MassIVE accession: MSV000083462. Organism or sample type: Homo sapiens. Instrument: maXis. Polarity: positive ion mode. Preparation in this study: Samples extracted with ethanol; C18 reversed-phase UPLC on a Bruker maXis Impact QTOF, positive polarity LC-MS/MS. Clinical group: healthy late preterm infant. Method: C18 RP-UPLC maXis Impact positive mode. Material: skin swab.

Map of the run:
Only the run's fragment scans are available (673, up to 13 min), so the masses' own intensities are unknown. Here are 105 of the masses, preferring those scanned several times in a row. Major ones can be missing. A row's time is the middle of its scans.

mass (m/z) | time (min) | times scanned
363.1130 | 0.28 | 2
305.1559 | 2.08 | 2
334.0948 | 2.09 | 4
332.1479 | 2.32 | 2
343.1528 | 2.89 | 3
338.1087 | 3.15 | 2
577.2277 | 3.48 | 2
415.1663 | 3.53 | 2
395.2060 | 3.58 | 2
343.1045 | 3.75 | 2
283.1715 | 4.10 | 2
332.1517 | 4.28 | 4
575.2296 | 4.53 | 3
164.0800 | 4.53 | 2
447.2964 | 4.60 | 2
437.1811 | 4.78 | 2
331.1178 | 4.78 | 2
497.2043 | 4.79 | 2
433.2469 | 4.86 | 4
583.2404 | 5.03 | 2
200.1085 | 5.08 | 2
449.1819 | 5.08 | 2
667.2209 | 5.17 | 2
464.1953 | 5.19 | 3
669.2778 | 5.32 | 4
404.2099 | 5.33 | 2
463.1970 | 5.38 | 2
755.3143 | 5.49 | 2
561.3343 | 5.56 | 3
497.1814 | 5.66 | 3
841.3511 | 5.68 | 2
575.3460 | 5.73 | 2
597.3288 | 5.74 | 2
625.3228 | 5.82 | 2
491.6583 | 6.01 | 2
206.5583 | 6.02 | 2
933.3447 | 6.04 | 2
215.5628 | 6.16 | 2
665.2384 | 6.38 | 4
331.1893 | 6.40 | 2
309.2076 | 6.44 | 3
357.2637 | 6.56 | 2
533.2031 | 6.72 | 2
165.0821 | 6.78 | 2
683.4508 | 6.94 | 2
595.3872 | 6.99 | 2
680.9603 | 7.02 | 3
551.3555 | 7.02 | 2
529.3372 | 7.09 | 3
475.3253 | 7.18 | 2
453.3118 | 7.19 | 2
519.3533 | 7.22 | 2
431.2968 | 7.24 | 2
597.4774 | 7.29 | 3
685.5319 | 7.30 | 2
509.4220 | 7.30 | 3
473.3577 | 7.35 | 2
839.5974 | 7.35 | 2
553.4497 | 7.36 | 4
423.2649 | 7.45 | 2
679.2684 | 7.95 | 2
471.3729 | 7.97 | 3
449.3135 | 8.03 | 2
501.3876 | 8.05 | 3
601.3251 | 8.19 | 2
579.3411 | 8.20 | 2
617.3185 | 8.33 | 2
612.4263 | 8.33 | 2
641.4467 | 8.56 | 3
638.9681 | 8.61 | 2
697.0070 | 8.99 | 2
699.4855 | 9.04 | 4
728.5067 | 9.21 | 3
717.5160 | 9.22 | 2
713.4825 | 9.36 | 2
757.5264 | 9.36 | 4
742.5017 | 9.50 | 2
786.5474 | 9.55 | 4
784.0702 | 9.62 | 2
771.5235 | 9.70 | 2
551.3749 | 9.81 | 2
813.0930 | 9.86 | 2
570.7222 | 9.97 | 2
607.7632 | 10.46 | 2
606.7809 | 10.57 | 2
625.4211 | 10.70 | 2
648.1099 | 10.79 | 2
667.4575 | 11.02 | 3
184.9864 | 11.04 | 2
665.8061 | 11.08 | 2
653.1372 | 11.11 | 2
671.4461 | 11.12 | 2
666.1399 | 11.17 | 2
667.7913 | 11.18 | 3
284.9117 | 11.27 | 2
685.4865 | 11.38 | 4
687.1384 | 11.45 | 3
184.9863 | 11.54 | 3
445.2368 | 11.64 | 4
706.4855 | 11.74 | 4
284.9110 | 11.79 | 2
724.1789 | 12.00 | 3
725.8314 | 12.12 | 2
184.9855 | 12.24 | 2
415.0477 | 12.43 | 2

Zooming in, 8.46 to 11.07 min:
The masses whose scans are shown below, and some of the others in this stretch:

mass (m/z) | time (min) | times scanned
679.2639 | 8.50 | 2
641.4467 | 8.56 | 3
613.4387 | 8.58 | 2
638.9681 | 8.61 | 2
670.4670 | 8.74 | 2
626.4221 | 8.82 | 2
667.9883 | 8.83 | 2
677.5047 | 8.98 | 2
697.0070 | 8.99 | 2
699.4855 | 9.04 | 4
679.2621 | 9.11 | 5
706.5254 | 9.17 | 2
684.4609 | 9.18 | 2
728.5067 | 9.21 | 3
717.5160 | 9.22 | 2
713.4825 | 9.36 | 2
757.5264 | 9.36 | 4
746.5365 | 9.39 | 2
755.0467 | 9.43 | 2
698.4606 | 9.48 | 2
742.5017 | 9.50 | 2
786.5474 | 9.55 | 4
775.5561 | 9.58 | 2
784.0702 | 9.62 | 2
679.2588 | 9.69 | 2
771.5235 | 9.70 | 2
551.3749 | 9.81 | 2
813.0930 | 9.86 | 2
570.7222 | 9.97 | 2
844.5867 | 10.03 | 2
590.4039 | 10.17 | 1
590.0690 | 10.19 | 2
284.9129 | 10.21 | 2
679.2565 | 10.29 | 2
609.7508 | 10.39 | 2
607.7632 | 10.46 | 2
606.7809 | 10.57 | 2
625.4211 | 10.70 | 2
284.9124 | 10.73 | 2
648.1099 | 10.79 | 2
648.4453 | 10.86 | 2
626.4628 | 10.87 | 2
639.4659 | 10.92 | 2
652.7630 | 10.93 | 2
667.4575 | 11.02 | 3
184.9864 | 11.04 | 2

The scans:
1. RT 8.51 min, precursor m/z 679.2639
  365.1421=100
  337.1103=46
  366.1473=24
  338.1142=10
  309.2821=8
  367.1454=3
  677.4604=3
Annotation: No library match. Formula candidates: C33H43O15+, score 0.23.

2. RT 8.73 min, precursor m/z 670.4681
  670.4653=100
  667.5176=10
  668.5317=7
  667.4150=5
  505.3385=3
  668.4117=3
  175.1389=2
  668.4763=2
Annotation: Ion formula probably C38H65NNaO7+. This ion alone may not settle the call.

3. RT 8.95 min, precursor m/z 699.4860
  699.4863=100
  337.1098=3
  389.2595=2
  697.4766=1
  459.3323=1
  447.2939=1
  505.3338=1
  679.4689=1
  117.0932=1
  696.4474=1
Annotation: Ion formula probably C38H69NO8P+. The selected precursor is its M+1 isotope peak.

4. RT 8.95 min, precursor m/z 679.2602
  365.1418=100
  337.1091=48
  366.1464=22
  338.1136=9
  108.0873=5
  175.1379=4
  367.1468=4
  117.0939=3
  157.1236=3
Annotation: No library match. Formula: undetermined.

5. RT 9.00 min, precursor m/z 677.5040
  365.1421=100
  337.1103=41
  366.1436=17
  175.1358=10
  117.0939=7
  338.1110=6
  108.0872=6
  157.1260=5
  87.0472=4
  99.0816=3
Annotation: Ion formula probably C37H70N2NaO7+. A better scan would help confirm this.

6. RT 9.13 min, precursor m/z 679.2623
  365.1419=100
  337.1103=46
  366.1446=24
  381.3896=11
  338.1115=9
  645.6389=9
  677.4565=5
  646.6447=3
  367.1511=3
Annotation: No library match. Formula candidates: C33H43O15+, score 0.37.

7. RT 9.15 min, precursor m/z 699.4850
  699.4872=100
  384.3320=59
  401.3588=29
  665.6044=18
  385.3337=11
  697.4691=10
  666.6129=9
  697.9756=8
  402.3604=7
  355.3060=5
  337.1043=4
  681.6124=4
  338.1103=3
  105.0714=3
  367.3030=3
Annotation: Ion formula probably C38H69NO8P+. The selected precursor is its M+1 isotope peak.

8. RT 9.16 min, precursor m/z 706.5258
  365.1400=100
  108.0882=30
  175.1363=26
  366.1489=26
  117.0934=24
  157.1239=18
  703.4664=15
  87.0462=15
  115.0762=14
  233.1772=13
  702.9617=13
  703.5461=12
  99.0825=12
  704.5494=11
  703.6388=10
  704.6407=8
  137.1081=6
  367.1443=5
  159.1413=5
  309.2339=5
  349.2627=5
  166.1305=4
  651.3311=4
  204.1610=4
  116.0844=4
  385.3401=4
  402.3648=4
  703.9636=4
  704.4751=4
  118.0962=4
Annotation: Ion formula probably C41H73NO6P+. This ion alone may not settle the call.

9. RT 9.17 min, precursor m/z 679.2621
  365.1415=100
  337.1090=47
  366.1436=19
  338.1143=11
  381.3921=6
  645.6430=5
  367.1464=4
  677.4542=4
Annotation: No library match. Formula candidates: C33H43O15+, score 0.45.

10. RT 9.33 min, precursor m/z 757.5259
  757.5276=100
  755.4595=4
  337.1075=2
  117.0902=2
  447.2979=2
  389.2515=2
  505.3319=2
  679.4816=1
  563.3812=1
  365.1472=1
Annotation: Ion formula probably C42H75N2NaO6P+. This ion alone may not settle the call.

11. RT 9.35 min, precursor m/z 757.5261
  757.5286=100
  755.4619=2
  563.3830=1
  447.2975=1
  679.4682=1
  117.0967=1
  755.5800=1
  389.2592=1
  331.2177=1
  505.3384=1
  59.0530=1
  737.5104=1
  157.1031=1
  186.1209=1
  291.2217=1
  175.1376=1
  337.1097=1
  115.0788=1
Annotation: Ion formula probably C42H75N2NaO6P+. This ion alone may not settle the call.

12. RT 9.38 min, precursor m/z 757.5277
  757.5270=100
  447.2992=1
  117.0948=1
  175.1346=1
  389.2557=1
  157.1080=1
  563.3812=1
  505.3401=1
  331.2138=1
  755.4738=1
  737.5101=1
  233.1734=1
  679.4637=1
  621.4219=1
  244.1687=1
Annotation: Ion formula probably C42H75N2NaO6P+. This ion alone may not settle the call.

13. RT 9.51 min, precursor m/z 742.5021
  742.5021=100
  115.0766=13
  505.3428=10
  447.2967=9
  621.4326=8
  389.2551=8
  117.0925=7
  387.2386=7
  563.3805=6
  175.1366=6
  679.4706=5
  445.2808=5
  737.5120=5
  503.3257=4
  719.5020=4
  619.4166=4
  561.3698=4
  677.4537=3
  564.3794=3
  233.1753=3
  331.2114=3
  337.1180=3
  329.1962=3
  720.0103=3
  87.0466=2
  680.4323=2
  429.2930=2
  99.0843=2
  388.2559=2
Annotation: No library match. Formula candidates: C40H73NO9P+, score 0.32.

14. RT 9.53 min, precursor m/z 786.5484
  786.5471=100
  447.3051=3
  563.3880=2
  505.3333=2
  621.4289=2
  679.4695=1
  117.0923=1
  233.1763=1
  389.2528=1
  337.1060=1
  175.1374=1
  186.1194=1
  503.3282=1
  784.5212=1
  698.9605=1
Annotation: Tentatively the lipid PC O-36:6 (C44H78NO7P, [M+Na]+). This ion alone may not settle the call. Confidence 0.57.
Peak formulas, by exact mass:
  117.0923 C6H13O2+
  233.1763 C12H25O4+
  786.5471 C44H78NNaO7P+ precursor

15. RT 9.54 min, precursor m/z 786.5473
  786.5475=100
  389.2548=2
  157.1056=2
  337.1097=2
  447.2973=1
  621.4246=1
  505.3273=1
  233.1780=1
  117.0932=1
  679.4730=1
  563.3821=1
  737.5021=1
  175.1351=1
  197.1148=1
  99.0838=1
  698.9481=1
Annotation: Ion formula probably C44H78NNaO7P+. This ion alone may not settle the call. Confidence 0.65.
Peak formulas, by exact mass:
  175.1351 C9H19O3+
  197.1148 C9H18NaO3+
  447.2973 C25H45NaO3P+
  786.5475 C44H78NNaO7P+ precursor

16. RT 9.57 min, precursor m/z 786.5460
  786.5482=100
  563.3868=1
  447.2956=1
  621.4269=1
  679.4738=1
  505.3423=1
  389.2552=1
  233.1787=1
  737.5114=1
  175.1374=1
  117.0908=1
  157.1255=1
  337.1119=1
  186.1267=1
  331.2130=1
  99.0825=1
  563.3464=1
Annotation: Tentatively the lipid PC O-36:6 (C44H78NO7P, [M+Na]+). This ion alone may not settle the call. Confidence 0.67.
Peak formulas, by exact mass:
  99.0825 C6H11O+
  117.0908 C6H13O2+
  786.5482 C44H78NNaO7P+ precursor

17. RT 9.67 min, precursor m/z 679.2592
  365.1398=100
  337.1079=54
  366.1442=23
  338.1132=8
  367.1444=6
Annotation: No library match. Formula candidates: C33H43O15+, score 0.46; C31H44NaO15+, score 0.10.

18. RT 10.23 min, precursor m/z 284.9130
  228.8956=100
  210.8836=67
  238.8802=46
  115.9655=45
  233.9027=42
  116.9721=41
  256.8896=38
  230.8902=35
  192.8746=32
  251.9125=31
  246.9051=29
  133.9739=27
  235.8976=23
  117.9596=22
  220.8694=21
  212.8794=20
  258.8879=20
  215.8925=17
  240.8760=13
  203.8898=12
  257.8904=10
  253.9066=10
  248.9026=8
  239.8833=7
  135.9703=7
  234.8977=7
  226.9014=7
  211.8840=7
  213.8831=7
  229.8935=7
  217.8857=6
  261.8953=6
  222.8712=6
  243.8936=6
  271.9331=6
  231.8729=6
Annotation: Reads as inorganic or metal-containing ion. Confidence 0.80.

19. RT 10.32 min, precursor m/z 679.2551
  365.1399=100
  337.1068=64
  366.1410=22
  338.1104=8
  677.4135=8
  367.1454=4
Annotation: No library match. Formula candidates: C40H39O10+, score 0.11.

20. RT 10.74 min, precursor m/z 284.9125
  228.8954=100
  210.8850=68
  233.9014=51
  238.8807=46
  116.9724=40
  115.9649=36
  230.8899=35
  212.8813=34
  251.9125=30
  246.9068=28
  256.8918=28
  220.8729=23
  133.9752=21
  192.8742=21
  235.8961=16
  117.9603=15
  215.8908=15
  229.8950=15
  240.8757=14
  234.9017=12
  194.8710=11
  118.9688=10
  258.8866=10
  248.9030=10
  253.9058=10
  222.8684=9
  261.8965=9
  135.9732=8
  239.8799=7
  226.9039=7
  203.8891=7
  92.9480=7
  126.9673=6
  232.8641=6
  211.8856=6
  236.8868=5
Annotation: Reads as inorganic or metal-containing ion. Confidence 0.80.

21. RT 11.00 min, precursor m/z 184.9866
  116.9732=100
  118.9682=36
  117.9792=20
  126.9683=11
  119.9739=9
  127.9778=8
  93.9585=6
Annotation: Reads as inorganic or metal-containing ion. Confidence 0.80.

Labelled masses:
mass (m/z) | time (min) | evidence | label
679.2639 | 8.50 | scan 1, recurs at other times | unassigned (perhaps background, or a peak's tail)
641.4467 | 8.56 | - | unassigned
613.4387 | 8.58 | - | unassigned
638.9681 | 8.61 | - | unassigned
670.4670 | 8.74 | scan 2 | tentatively C38H65NNaO7+
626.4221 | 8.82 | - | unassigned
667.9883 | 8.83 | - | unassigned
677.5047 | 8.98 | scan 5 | tentatively C37H70N2NaO7+
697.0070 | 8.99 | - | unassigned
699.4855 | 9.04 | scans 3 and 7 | perhaps an isotope peak of C38H69NO8P+
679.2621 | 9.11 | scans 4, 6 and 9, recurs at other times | unassigned (perhaps background, or a peak's tail)
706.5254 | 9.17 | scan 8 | tentatively C41H73NO6P+
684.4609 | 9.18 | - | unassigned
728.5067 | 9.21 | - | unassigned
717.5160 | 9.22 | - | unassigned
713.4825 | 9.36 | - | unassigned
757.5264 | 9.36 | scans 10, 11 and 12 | tentatively C42H75N2NaO6P+
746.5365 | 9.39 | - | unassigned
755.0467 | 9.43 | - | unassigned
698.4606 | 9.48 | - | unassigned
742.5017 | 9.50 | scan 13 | unassigned
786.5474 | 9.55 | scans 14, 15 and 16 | tentatively PC O-36:6, C44H78NO7P [M+Na]+
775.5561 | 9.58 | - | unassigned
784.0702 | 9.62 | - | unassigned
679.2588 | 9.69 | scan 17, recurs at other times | unassigned (perhaps background, or a peak's tail)
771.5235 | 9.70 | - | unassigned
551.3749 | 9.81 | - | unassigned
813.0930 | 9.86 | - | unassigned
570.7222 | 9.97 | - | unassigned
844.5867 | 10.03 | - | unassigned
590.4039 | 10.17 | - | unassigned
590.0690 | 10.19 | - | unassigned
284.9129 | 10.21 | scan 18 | probably an inorganic or metal-containing ion
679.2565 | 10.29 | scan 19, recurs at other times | unassigned (perhaps background, or a peak's tail)
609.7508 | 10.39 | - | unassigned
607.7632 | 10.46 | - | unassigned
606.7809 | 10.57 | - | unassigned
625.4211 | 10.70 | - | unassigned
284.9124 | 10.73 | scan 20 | probably an inorganic or metal-containing ion
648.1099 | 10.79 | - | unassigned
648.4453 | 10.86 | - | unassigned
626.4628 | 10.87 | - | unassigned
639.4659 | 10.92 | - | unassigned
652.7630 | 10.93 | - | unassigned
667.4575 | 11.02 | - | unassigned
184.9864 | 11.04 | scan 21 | probably an inorganic or metal-containing ion